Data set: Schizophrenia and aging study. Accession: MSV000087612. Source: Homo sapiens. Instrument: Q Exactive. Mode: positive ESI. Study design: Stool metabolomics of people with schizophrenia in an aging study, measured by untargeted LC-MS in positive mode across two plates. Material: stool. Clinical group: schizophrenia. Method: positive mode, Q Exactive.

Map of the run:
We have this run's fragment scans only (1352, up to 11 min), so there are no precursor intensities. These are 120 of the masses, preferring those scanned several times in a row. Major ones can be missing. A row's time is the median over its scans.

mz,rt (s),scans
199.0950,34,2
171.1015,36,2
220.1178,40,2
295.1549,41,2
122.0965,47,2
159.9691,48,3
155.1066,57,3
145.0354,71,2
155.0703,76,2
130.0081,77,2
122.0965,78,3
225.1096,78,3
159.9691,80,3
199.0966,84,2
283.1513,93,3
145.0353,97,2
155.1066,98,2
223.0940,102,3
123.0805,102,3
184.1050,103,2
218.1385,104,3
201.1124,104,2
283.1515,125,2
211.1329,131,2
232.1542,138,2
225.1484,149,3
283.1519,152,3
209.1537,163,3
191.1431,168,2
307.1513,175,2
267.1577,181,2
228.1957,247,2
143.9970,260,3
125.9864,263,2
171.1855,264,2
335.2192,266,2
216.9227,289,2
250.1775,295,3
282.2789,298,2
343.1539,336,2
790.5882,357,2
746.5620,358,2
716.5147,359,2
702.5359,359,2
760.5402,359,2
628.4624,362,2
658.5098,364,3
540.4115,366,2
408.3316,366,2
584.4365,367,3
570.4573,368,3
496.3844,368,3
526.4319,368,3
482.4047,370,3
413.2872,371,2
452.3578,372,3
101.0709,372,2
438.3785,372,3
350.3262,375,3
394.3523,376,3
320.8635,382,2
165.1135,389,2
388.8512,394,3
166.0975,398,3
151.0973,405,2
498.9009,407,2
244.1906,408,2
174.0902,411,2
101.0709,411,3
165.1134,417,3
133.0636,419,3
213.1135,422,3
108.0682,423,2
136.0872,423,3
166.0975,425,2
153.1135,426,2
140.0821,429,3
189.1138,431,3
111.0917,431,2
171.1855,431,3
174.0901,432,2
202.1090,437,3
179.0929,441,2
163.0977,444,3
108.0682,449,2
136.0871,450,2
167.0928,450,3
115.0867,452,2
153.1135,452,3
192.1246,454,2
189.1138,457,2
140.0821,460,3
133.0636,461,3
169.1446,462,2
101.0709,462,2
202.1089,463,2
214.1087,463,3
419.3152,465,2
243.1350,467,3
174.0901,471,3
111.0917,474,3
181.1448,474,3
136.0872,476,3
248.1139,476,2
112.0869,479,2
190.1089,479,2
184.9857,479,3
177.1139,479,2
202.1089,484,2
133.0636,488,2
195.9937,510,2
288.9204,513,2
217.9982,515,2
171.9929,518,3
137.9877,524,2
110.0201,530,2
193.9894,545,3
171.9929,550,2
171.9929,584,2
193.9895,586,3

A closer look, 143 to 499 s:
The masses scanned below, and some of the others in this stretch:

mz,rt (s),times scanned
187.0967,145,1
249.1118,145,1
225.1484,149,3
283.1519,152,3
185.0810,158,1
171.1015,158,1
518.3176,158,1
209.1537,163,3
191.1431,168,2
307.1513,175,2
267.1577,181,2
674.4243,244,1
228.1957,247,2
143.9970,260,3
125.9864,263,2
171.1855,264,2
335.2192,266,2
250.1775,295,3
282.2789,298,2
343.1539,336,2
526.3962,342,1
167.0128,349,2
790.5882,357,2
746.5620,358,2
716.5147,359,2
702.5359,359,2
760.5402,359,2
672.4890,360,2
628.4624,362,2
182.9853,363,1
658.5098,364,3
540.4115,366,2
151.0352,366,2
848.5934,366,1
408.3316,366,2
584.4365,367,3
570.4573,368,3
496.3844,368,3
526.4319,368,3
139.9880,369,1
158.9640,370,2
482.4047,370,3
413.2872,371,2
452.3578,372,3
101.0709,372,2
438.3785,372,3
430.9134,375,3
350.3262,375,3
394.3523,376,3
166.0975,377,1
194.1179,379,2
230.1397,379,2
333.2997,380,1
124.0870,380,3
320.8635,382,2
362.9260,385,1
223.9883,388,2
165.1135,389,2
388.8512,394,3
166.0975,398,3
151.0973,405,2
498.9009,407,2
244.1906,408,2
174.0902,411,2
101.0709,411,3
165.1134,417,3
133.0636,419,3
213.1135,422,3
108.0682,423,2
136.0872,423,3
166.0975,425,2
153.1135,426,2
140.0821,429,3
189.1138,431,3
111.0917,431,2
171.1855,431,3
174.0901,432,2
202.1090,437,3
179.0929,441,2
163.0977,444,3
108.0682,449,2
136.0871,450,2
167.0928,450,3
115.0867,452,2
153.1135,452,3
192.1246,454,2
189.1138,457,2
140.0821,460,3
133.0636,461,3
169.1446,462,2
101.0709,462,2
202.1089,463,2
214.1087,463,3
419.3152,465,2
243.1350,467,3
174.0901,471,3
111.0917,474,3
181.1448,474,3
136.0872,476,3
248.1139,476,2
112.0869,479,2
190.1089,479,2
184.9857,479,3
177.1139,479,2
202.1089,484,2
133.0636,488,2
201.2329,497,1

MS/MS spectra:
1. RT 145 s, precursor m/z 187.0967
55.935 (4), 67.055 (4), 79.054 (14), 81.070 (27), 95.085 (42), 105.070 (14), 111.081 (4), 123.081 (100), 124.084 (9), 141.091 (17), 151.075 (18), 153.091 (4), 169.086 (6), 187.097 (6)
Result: Ion formula C9H15O4+; adduct and structure open.
Peak formulas, by exact mass:
  79.054 = C6H7+
  81.070 = C6H9+
  95.085 = C7H11+ (loss of C2H4O4)
  105.070 = C8H9+
  123.081 = C8H11O+ (loss of CH2O2 + H2O)
  141.091 = C8H13O2+ (loss of CH2O2)
  151.075 = C9H11O2+ (loss of 2 H2O)
  169.086 = C9H13O3+ (loss of H2O)
  187.097 = C9H15O4+ precursor

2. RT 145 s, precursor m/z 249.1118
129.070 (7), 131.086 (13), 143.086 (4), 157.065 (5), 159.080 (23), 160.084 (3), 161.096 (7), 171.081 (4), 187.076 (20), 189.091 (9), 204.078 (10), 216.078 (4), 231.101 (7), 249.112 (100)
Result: Ion formula C14H17O4+; adduct and structure open.
Peak formulas, by exact mass:
  129.070 = C10H9+
  131.086 = C10H11+
  143.086 = C11H11+
  157.065 = C11H9O+ (loss of C3H8O3)
  159.080 = C11H11O+ (loss of C3H6O3)
  161.096 = C11H13O+ (loss of C3H4O3)
  171.081 = C12H11O+ (loss of C2H6O3)
  187.076 = C12H11O2+ (loss of C2H6O2)
  189.091 = C12H13O2+ (loss of C2H4O2)
  204.078 = C12H12O3+•
  216.078 = C13H12O3+•
  231.101 = C14H15O3+ (loss of H2O)
  249.112 = C14H17O4+ precursor

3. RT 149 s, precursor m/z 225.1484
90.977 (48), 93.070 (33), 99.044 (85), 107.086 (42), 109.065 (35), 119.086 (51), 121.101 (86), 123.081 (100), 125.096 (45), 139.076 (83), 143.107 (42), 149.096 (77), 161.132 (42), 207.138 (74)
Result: Ion formula C13H21O3+; adduct and structure open.
Peak formulas, by exact mass:
  93.070 = C7H9+
  99.044 = C5H7O2+
  107.086 = C8H11+
  109.065 = C7H9O+
  119.086 = C9H11+
  121.101 = C9H13+
  123.081 = C8H11O+
  125.096 = C8H13O+
  139.076 = C8H11O2+ (loss of C5H10O)
  143.107 = C8H15O2+ (loss of C5H6O)
  149.096 = C10H13O+ (loss of C3H8O2)
  161.132 = C12H17+ (loss of CH2O2 + H2O)
  207.138 = C13H19O2+ (loss of H2O)

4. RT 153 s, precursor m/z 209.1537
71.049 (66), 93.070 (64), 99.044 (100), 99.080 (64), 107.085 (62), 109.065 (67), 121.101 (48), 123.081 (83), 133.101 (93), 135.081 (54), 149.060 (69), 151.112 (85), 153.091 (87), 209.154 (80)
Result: Ion formula C13H21O2+; adduct and structure open.
Peak formulas, by exact mass:
  71.049 = C4H7O+
  93.070 = C7H9+
  99.044 = C5H7O2+
  99.080 = C6H11O+
  107.085 = C8H11+
  109.065 = C7H9O+
  121.101 = C9H13+ (loss of C4H8O2)
  123.081 = C8H11O+ (loss of C5H10O)
  133.101 = C10H13+ (loss of C3H8O2)
  135.081 = C9H11O+ (loss of C4H10O)
  151.112 = C10H15O+ (loss of C3H6O)
  153.091 = C9H13O2+ (loss of C4H8)
  209.154 = C13H21O2+ precursor

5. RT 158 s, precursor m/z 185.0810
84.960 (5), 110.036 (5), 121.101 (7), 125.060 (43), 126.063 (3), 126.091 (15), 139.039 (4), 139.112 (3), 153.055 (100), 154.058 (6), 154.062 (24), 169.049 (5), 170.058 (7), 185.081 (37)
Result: Likely formula C9H12O4 ([M+H]+, ion C9H13O4+).
Peak formulas, by exact mass:
  125.060 = C7H9O2+ (loss of C2H4O2)
  153.055 = C8H9O3+ (loss of CH4O)
  154.062 = C8H10O3+•
  169.049 = C8H9O4+ (loss of CH4)
  185.081 = C9H13O4+ precursor
Possible structures for C9H12O4 [M+H]+ (probability):
  2,4,5-trimethoxyphenol, COc1cc(OC)c(OC)cc1O: 20%
  3,4,5-Trimethoxyphenol, COc1cc(O)cc(OC)c1OC: 8%
  something else: 72%

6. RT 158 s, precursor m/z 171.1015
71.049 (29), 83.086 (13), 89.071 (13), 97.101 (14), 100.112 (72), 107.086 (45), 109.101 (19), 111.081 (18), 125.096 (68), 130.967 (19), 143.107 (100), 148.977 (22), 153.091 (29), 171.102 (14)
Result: Likely formula C9H14O3 ([M+H]+, ion C9H15O3+).
Peak formulas, by exact mass:
  71.049 = C4H7O+
  83.086 = C6H11+ (loss of C3H4O3)
  97.101 = C7H13+ (loss of C2H2O3)
  107.086 = C8H11+ (loss of CH2O2 + H2O)
  109.101 = C8H13+ (loss of CH2O3)
  111.081 = C7H11O+ (loss of C2H4O2)
  125.096 = C8H13O+ (loss of CH2O2)
  143.107 = C8H15O2+ (loss of CO)
  153.091 = C9H13O2+ (loss of H2O)
  171.102 = C9H15O3+ precursor

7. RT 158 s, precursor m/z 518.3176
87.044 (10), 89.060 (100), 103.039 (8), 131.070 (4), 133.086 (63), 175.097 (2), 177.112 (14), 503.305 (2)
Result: Likely formula C22H44O12 ([M+NH4]+, ion C22H48NO12+).
Peak formulas, by exact mass:
  87.044 = C4H7O2+
  89.060 = C4H9O2+
  103.039 = C4H7O3+
  131.070 = C6H11O3+
  133.086 = C6H13O3+
  177.112 = C8H17O4+
Possible structures (probability):
  COC(=O)CCOCCOCCOCCOCCOCCOCCOCCOCCOCCO as [M+NH4]+: 23%
  NOCCOCCOCCOCCOCCOCCOCCOCCOCCOCCOCCO as [M+H]+: 22%
  something else: 55%

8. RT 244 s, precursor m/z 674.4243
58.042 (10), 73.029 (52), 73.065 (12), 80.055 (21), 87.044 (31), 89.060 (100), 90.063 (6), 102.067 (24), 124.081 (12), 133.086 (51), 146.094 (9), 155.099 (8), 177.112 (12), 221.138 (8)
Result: Low-mass fragments fit 133.086 C6H13O3+, 89.060 C4H9O2+, 87.044 C4H7O2+, 73.065 C4H9O+, 73.029 C3H5O2+. Commonly read as 133.086 (polyethylene glycol unit), 89.060 (polyethylene glycol unit), though other structures fit. Formula candidates: C31H65NO12P+, score 0.15. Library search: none.

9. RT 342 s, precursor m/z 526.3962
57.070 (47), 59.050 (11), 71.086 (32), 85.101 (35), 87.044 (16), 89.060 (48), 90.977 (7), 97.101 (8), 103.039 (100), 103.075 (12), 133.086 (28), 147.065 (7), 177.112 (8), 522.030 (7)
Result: [M+NH4]+ of C26H52O9; a weak lead is CCCCCCCCCCCCOCCOCCOCCOCCOCCOCCOCC(=O)O or something close to it. Likely class: Carboxylic acids and derivatives.
Peak formulas, by exact mass:
  57.070 = C4H9+
  59.050 = C3H7O+
  71.086 = C5H11+
  85.101 = C6H13+
  87.044 = C4H7O2+
  89.060 = C4H9O2+
  97.101 = C7H13+
  103.039 = C4H7O3+
  103.075 = C5H11O2+
  133.086 = C6H13O3+
  147.065 = C6H11O4+
  177.112 = C8H17O4+

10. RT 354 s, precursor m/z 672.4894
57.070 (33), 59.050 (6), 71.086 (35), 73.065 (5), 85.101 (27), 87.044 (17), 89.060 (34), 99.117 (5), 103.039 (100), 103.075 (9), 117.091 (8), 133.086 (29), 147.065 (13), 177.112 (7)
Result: [M+NH4]+ of C33H66O12; a weak lead is CCCCCCCCCCCCCOCCOCCOCCOCCOCCOCCOCCOCCOCCOCC(=O)O or something close to it. Likely class: Carboxylic acids and derivatives.
Peak formulas, by exact mass:
  57.070 = C4H9+
  59.050 = C3H7O+
  71.086 = C5H11+
  73.065 = C4H9O+
  85.101 = C6H13+
  87.044 = C4H7O2+
  89.060 = C4H9O2+
  99.117 = C7H15+
  103.039 = C4H7O3+
  103.075 = C5H11O2+
  117.091 = C6H13O2+
  133.086 = C6H13O3+
  147.065 = C6H11O4+
  177.112 = C8H17O4+

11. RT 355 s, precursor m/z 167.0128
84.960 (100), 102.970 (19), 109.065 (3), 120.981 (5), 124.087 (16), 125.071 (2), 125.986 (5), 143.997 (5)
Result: Probably not a sample metabolite as such: calcium adduct ion, CaC5H7N2O2+.

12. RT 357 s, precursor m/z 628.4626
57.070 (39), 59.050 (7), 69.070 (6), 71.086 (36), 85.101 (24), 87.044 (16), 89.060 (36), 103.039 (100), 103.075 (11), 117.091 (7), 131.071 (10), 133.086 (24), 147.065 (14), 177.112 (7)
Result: [M+NH4]+ of C31H62O11; a weak lead is CCCCCCCCCCCCCOCCOCCOCCOCCOCCOCCOCCOCCOCC(=O)O or something close to it. Likely class: Carboxylic acids and derivatives.
Peak formulas, by exact mass:
  57.070 = C4H9+
  59.050 = C3H7O+
  69.070 = C5H9+
  71.086 = C5H11+
  85.101 = C6H13+
  87.044 = C4H7O2+
  89.060 = C4H9O2+
  103.039 = C4H7O3+
  103.075 = C5H11O2+
  117.091 = C6H13O2+
  131.071 = C6H11O3+
  133.086 = C6H13O3+
  147.065 = C6H11O4+
  177.112 = C8H17O4+

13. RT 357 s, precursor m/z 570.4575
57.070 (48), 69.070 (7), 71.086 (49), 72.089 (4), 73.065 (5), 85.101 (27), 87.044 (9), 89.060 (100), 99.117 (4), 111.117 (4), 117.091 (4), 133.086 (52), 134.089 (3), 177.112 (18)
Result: [M+NH4]+ of C29H60O9; a weak lead is CCCCCCCCCCCCCOCCOCCOCCOCCOCCOCCOCCOCCO or something close to it. Likely class: Organooxygen compounds.
Peak formulas, by exact mass:
  57.070 = C4H9+
  69.070 = C5H9+
  71.086 = C5H11+
  73.065 = C4H9O+
  85.101 = C6H13+
  87.044 = C4H7O2+
  89.060 = C4H9O2+
  99.117 = C7H15+
  117.091 = C6H13O2+
  133.086 = C6H13O3+
  177.112 = C8H17O4+
Possible structures for C29H60O9 [M+NH4]+ (probability):
  CCCCCCCCCCCCCOCCOCCOCCOCCOCCOCCOCCOCCO: 41%
  CC(C)CCCCCCCCCCOCCOCCOCCOCCOCCOCCOCCOCCO: 10%
  something else: 49%

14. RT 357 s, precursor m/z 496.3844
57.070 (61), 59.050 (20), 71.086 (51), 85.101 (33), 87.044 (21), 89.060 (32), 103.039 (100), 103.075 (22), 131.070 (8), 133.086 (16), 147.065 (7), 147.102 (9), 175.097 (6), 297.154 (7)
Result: [M+NH4]+ of C25H50O8; a weak lead is CCCCCCCCCCCCCOCCOCCOCCOCCOCCOCC(=O)O or something close to it. Likely class: Carboxylic acids and derivatives.
Peak formulas, by exact mass:
  57.070 = C4H9+
  59.050 = C3H7O+
  71.086 = C5H11+
  85.101 = C6H13+
  87.044 = C4H7O2+
  89.060 = C4H9O2+
  103.039 = C4H7O3+
  103.075 = C5H11O2+
  131.070 = C6H11O3+
  133.086 = C6H13O3+
  147.065 = C6H11O4+
  147.102 = C7H15O3+
  175.097 = C8H15O4+
  297.154 = C12H25O8+

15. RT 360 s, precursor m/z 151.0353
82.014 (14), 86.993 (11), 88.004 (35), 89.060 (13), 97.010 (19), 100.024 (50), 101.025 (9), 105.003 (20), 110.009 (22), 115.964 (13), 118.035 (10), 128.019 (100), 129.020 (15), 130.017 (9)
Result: Probably not a sample metabolite as such: magnesium adduct ion, MgC5H7N2O2+. A better scan would help confirm this.

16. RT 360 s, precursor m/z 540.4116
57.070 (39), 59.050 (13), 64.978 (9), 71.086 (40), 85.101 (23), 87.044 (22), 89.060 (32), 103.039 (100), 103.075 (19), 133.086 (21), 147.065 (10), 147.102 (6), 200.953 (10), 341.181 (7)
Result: [M+NH4]+ of C27H54O9; a weak lead is CCCCCCCCCCCCCOCCOCCOCCOCCOCCOCCOCC(=O)O or something close to it. Likely class: Carboxylic acids and derivatives.
Peak formulas, by exact mass:
  57.070 = C4H9+
  59.050 = C3H7O+
  71.086 = C5H11+
  85.101 = C6H13+
  87.044 = C4H7O2+
  89.060 = C4H9O2+
  103.039 = C4H7O3+
  103.075 = C5H11O2+
  133.086 = C6H13O3+
  147.065 = C6H11O4+
  147.102 = C7H15O3+
  341.181 = C14H29O9+

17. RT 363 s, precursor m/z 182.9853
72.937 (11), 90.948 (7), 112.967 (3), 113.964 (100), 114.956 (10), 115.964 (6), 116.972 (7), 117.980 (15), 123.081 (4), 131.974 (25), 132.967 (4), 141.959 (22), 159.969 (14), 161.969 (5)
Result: Likely inorganic or metal-containing ion.

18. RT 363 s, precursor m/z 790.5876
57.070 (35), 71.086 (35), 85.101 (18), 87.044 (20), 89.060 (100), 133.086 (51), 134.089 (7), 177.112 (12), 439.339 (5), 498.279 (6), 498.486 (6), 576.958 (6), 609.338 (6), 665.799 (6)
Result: Likely formula C39H80O14 ([M+NH4]+, ion C39H84NO14+). Likely class: Organooxygen compounds.
Peak formulas, by exact mass:
  57.070 = C4H9+
  71.086 = C5H11+
  85.101 = C6H13+
  87.044 = C4H7O2+
  89.060 = C4H9O2+
  133.086 = C6H13O3+
  177.112 = C8H17O4+
Possible structures for C39H80O14 [M+NH4]+ (probability):
  CCCCCCCCCCCCCOCCOCCOCCOCCOCCOCCOCCOCCOCCOCCOCCOCCOCCO: 26%
  CC(C)CCCCCCCCCCOCCOCCOCCOCCOCCOCCOCCOCCOCCOCCOCCOCCOCCO: 5%
  something else: 69%

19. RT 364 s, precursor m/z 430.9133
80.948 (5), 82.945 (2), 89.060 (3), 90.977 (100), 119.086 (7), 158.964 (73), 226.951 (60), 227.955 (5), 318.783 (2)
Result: Likely salt cluster ion.

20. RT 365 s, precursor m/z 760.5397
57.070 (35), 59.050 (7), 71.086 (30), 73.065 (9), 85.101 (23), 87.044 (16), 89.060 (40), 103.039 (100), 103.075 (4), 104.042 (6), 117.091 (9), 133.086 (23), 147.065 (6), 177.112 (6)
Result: [M+NH4]+ of C37H74O14; a weak lead is CCCCCCCCCCCCCOCCOCCOCCOCCOCCOCCOCCOCCOCCOCCOCCOCC(=O)O or something close to it. Likely class: Carboxylic acids and derivatives.
Peak formulas, by exact mass:
  57.070 = C4H9+
  59.050 = C3H7O+
  71.086 = C5H11+
  73.065 = C4H9O+
  85.101 = C6H13+
  87.044 = C4H7O2+
  89.060 = C4H9O2+
  103.039 = C4H7O3+
  117.091 = C6H13O2+
  133.086 = C6H13O3+
  147.065 = C6H11O4+
  177.112 = C8H17O4+

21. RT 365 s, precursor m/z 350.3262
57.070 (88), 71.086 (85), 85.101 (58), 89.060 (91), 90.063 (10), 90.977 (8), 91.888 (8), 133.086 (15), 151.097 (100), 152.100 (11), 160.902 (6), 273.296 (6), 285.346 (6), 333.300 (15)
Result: [M+NH4]+ of C19H40O4; a weak lead is 2-[2-(2-tridecoxyethoxy)ethoxy]ethanol, CCCCCCCCCCCCCOCCOCCOCCO or something close to it. Likely class: Organooxygen compounds.
Peak formulas, by exact mass:
  57.070 = C4H9+
  71.086 = C5H11+
  85.101 = C6H13+
  151.097 = C6H15O4+
  333.300 = C19H41O4+ (loss of NH3)

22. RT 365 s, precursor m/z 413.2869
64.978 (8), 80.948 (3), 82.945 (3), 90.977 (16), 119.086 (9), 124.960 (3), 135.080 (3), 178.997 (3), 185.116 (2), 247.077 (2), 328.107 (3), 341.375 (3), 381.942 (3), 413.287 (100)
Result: Ion formula C21H42NaO6+; adduct and structure open. This ion alone may not settle the call.

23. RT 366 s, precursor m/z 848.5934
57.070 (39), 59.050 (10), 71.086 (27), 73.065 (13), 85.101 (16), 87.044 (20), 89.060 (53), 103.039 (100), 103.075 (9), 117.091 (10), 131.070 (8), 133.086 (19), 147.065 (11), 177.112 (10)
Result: Likely formula C41H82O16 ([M+NH4]+, ion C41H86NO16+). Likely class: Carboxylic acids and derivatives.
Peak formulas, by exact mass:
  57.070 = C4H9+
  59.050 = C3H7O+
  71.086 = C5H11+
  73.065 = C4H9O+
  85.101 = C6H13+
  87.044 = C4H7O2+
  89.060 = C4H9O2+
  103.039 = C4H7O3+
  103.075 = C5H11O2+
  117.091 = C6H13O2+
  131.070 = C6H11O3+
  133.086 = C6H13O3+
  147.065 = C6H11O4+
  177.112 = C8H17O4+
Possible structures for C41H82O16 [M+NH4]+ (probability):
  CCCCCCCCCCCCCOCCOCCOCCOCCOCCOCCOCCOCCOCCOCCOCCOCCOCCOCC(=O)O (in silico): 9%
  CCCCCCCCCCCCCOC(=O)COCCOCCOCCOCCOCCOCCOCCOCCOCCOCCOCCOCCOCCO (in silico): 3%
  something else: 88%

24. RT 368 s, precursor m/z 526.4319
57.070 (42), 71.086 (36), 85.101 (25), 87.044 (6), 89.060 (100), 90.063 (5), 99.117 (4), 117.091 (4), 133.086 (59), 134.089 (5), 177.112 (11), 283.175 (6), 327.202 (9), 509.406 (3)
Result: [M+NH4]+ of C27H56O8; a weak lead is CCCCCCCCCCCCCOCCOCCOCCOCCOCCOCCOCCO or something close to it. Likely class: Organooxygen compounds.
Peak formulas, by exact mass:
  57.070 = C4H9+
  71.086 = C5H11+
  85.101 = C6H13+
  87.044 = C4H7O2+
  99.117 = C7H15+
  283.175 = C12H27O7+
  327.202 = C14H31O8+

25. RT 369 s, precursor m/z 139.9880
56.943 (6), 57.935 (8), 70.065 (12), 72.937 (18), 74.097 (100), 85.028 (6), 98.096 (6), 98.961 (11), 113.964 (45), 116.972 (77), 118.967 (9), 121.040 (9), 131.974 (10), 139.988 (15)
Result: Likely inorganic or metal-containing ion.

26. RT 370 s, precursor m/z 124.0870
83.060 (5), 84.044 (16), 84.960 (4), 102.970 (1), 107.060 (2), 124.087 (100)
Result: Tentative composition C6H10N3+.

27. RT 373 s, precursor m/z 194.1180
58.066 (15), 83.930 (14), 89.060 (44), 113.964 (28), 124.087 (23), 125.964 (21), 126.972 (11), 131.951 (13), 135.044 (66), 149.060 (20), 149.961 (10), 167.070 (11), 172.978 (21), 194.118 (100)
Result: Ion formula C11H16NO2+; adduct and structure open. A better scan would help confirm this.

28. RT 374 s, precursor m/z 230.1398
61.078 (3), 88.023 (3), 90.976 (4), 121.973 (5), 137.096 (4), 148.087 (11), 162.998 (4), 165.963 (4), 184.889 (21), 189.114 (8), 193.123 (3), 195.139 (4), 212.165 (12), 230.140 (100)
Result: Tentative composition C12H16N5+. This spectrum alone may not be enough to confirm it.

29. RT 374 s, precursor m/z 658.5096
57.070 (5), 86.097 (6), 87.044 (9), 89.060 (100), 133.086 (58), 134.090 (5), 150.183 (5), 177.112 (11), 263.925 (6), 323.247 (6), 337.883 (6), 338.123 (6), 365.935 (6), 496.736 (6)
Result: Likely formula C33H68O11 ([M+NH4]+, ion C33H72NO11+). Likely class: Organooxygen compounds.
Peak formulas, by exact mass:
  57.070 = C4H9+
  87.044 = C4H7O2+
  89.060 = C4H9O2+
  133.086 = C6H13O3+
  177.112 = C8H17O4+
Possible structures for C33H68O11 [M+NH4]+ (probability):
  C13-Alcohol-10-ethoxylate, CCCCCCCCCCCCCOCCOCCOCCOCCOCCOCCOCCOCCOCCOCCO: 22%
  CCCCCCCCCCCC(C)OCCOCCOCCOCCOCCOCCOCCOCCOCCOCCO: 20%
  CC(C)CCCCCCCCCCOCCOCCOCCOCCOCCOCCOCCOCCOCCOCCO: 5%
  something else: 53%

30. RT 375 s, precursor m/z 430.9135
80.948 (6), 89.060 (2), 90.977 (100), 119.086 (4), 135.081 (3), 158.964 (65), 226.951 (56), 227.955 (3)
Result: Likely salt cluster ion.

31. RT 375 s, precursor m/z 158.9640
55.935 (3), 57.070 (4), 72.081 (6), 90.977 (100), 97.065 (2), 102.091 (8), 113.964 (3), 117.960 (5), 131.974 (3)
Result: Likely salt cluster ion.

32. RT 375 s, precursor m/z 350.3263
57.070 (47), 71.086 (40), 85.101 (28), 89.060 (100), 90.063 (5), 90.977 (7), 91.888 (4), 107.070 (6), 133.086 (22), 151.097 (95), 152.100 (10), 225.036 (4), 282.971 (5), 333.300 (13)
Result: [M+NH4]+ of C19H40O4; a weak lead is 2-[2-(2-tridecoxyethoxy)ethoxy]ethanol, CCCCCCCCCCCCCOCCOCCOCCO or something close to it. Likely class: Organooxygen compounds.
Peak formulas, by exact mass:
  57.070 = C4H9+
  71.086 = C5H11+
  85.101 = C6H13+
  107.070 = C4H11O3+
  151.097 = C6H15O4+
  333.300 = C19H41O4+ (loss of NH3)

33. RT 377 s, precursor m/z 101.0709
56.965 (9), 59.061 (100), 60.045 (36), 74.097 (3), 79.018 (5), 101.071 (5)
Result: Tentative composition C4H9N2O+.
Peak formulas, by exact mass:
  59.061 = C2H7N2+ (loss of C2H2O)
  60.045 = C2H6NO+ (loss of C2H3N)
  101.071 = C4H9N2O+ precursor

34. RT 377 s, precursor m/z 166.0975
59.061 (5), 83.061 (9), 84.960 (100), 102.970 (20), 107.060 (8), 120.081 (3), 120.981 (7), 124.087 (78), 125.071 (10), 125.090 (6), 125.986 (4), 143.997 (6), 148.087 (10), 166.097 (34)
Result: Likely formula C8H11N3O ([M+H]+, ion C8H12N3O+).

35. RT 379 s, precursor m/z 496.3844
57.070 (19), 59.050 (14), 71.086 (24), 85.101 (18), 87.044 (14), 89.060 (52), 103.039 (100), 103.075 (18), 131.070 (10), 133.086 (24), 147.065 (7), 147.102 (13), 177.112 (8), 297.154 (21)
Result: [M+NH4]+ of C25H50O8; a weak lead is CCCCCCCCCCCCCOCCOCCOCCOCCOCCOCC(=O)O or something close to it. Likely class: Carboxylic acids and derivatives.
Peak formulas, by exact mass:
  57.070 = C4H9+
  59.050 = C3H7O+
  71.086 = C5H11+
  85.101 = C6H13+
  87.044 = C4H7O2+
  89.060 = C4H9O2+
  103.039 = C4H7O3+
  103.075 = C5H11O2+
  131.070 = C6H11O3+
  133.086 = C6H13O3+
  147.065 = C6H11O4+
  147.102 = C7H15O3+
  177.112 = C8H17O4+
  297.154 = C12H25O8+

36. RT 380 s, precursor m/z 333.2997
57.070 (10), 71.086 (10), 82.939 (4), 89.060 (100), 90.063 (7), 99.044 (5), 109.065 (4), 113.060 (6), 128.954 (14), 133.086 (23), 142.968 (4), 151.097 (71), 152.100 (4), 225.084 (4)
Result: This mass peaks at the same time as that of scan 21, and the two masses fit one molecule, C19H40O4, as [M+NH4]+ there and [M+H]+ here. [M+H]+ of C19H40O4; a weak lead is 2-[2-(2-tridecoxyethoxy)ethoxy]ethanol, CCCCCCCCCCCCCOCCOCCOCCO or something close to it. Likely class: Organooxygen compounds.
Peak formulas, by exact mass:
  57.070 = C4H9+
  71.086 = C5H11+
  99.044 = C5H7O2+
  109.065 = C7H9O+
  113.060 = C6H9O2+
  151.097 = C6H15O4+

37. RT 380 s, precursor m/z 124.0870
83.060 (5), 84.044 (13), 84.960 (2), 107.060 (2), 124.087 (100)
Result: Tentative composition C6H10N3+.

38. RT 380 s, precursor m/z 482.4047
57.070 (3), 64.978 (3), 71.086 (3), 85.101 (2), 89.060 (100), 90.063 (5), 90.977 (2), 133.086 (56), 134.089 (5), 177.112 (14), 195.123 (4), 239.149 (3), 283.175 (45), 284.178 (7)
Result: Likely formula C25H52O7 ([M+NH4]+, ion C25H56NO7+). Likely class: Organooxygen compounds.
Peak formulas, by exact mass:
  195.123 = C8H19O5+
  283.175 = C12H27O7+
Possible structures for C25H52O7 [M+NH4]+ (probability):
  CCCCCCCCCCCCCOCCOCCOCCOCCOCCOCCO: 27%
  CCCCCCCCCCCC(C)OCCOCCOCCOCCOCCOCCO (in silico): 8%
  something else: 65%

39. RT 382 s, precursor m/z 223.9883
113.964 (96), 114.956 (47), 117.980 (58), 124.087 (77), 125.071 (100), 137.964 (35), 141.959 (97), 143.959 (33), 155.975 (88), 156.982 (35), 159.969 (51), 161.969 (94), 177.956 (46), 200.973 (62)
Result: Likely inorganic or metal-containing ion.

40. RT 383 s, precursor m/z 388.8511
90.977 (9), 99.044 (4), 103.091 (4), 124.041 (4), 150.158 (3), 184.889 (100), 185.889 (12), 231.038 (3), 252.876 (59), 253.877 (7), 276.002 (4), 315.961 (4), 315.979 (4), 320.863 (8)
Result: Likely inorganic or metal-containing ion.

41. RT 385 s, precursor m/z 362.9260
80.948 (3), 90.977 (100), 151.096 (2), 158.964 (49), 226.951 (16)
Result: Likely salt cluster ion.

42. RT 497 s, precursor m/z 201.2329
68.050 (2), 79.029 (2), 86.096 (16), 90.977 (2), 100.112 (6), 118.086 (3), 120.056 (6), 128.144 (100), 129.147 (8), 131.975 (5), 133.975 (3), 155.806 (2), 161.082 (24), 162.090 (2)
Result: Likely formula C12H28N2 ([M+H]+, ion C12H29N2+). Likely class: Organonitrogen compounds.
Peak formulas, by exact mass:
  86.096 = C5H12N+
  100.112 = C6H14N+
  128.144 = C8H18N+ (loss of C4H11N)
Possible structures for C12H28N2 [M+H]+ (probability):
  N,N,N',N'-tetraethylbutane-1,4-diamine, CCN(CC)CCCCN(CC)CC: 25%
  something else: 75%

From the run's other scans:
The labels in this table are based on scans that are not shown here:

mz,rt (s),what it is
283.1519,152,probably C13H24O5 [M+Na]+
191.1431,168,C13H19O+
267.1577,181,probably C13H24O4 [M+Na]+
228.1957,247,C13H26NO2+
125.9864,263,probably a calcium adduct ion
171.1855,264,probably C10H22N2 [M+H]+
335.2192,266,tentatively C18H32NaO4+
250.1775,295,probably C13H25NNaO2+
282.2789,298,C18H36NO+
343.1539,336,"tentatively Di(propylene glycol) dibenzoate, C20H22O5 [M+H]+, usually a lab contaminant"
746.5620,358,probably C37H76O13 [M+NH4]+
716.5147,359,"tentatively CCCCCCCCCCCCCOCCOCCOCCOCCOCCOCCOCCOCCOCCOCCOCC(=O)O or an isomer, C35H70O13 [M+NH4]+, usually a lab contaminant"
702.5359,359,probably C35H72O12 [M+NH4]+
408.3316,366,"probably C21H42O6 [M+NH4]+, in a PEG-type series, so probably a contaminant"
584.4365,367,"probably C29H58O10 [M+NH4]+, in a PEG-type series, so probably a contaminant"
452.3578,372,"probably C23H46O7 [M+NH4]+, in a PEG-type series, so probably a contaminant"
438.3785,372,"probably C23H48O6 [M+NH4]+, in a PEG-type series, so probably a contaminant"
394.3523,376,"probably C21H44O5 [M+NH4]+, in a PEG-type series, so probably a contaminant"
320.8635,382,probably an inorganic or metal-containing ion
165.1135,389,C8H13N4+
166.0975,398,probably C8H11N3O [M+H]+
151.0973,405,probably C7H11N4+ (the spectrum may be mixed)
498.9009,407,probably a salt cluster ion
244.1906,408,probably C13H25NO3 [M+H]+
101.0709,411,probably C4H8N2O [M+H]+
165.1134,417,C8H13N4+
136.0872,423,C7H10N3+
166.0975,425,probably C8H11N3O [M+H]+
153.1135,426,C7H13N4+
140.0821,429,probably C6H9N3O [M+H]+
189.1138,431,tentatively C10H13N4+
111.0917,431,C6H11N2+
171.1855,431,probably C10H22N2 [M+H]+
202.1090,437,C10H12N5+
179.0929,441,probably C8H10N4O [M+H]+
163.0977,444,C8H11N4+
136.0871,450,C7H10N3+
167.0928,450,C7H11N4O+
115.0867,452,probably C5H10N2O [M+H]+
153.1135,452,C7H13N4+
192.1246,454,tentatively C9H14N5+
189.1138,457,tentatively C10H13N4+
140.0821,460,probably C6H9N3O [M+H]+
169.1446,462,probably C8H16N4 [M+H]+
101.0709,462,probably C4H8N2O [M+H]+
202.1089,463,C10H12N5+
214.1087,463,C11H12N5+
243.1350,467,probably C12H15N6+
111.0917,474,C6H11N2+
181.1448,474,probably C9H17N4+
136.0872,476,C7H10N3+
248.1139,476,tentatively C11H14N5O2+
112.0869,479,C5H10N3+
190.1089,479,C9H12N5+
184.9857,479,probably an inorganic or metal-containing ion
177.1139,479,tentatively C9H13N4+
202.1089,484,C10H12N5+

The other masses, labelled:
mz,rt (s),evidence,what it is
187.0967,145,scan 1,C9H15O4+
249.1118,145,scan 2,C14H17O4+
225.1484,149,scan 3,C13H21O3+
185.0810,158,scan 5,probably C9H12O4 [M+H]+
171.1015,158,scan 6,probably C9H14O3 [M+H]+
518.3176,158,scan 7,"probably C22H44O12 [M+NH4]+, in a PEG-type series, so probably a contaminant"
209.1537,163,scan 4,C13H21O2+
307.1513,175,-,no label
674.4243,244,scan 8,no label
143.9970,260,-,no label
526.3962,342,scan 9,"tentatively CCCCCCCCCCCCOCCOCCOCCOCCOCCOCCOCC(=O)O or an isomer, C26H52O9 [M+NH4]+, usually a lab contaminant"
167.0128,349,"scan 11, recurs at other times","probably a calcium adduct ion (perhaps background, or a peak's tail)"
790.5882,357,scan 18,probably C39H80O14 [M+NH4]+
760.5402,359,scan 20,"tentatively CCCCCCCCCCCCCOCCOCCOCCOCCOCCOCCOCCOCCOCCOCCOCCOCC(=O)O or an isomer, C37H74O14 [M+NH4]+, usually a lab contaminant"
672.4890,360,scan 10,"tentatively CCCCCCCCCCCCCOCCOCCOCCOCCOCCOCCOCCOCCOCCOCC(=O)O or an isomer, C33H66O12 [M+NH4]+, usually a lab contaminant"
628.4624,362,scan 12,"tentatively CCCCCCCCCCCCCOCCOCCOCCOCCOCCOCCOCCOCCOCC(=O)O or an isomer, C31H62O11 [M+NH4]+, usually a lab contaminant"
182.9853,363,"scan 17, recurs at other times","probably an inorganic or metal-containing ion (perhaps background, or a peak's tail)"
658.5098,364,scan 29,probably C33H68O11 [M+NH4]+
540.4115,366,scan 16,"tentatively CCCCCCCCCCCCCOCCOCCOCCOCCOCCOCCOCC(=O)O or an isomer, C27H54O9 [M+NH4]+, usually a lab contaminant"
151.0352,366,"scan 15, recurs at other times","probably a magnesium adduct ion (perhaps background, or a peak's tail)"
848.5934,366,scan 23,"probably C41H82O16 [M+NH4]+, in a PEG-type series, so probably a contaminant"
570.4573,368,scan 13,"tentatively CCCCCCCCCCCCCOCCOCCOCCOCCOCCOCCOCCOCCO or an isomer, C29H60O9 [M+NH4]+, usually a lab contaminant"
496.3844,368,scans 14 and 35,"tentatively CCCCCCCCCCCCCOCCOCCOCCOCCOCCOCC(=O)O or an isomer, C25H50O8 [M+NH4]+, usually a lab contaminant"
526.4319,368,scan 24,"tentatively CCCCCCCCCCCCCOCCOCCOCCOCCOCCOCCOCCO or an isomer, C27H56O8 [M+NH4]+, usually a lab contaminant"
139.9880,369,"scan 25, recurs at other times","probably an inorganic or metal-containing ion (perhaps background, or a peak's tail)"
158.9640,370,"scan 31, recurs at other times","probably a salt cluster ion (perhaps background, or a peak's tail)"
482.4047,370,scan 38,"probably C25H52O7 [M+NH4]+, in a PEG-type series, so probably a contaminant"
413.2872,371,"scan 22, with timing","probably [M+Na]+ of the molecule that gives 408.3316 (C21H42O6), in a PEG-type series, so probably a contaminant"
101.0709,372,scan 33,tentatively C4H9N2O+
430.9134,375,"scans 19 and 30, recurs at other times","probably a salt cluster ion (perhaps background, or a peak's tail)"
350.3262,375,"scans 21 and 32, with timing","probably [M+NH4]+ of the molecule that gives 333.2997 (tentatively 2-[2-(2-tridecoxyethoxy)ethoxy]ethanol or an isomer), usually a lab contaminant"
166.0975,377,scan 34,probably C8H11N3O [M+H]+
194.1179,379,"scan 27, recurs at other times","probably C11H16NO2+ (perhaps background, or a peak's tail)"
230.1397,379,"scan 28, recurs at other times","tentatively C12H16N5+ (perhaps background, or a peak's tail)"
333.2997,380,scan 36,"tentatively 2-[2-(2-tridecoxyethoxy)ethoxy]ethanol or an isomer, C19H40O4 [M+H]+, usually a lab contaminant"
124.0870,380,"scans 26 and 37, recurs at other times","tentatively C6H10N3+ (perhaps background, or a peak's tail)"
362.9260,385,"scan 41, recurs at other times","probably a salt cluster ion (perhaps background, or a peak's tail)"
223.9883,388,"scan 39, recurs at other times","probably an inorganic or metal-containing ion (perhaps background, or a peak's tail)"
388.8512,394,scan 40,probably an inorganic or metal-containing ion
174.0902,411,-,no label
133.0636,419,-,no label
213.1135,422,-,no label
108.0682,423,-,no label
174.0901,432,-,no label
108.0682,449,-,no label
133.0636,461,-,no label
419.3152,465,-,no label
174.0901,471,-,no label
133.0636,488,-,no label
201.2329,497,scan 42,probably C12H28N2 [M+H]+

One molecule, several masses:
- At 366 s, 2 masses probably come from one molecule, C21H42O6, in a PEG-type series, so probably a contaminant: 408.3316 [M+NH4]+ and 413.2872 [M+Na]+.
- At 380 s, 2 masses probably come from one molecule, tentatively 2-[2-(2-tridecoxyethoxy)ethoxy]ethanol or an isomer (C19H40O4), usually a lab contaminant: 333.2997 [M+H]+ and 350.3262 [M+NH4]+.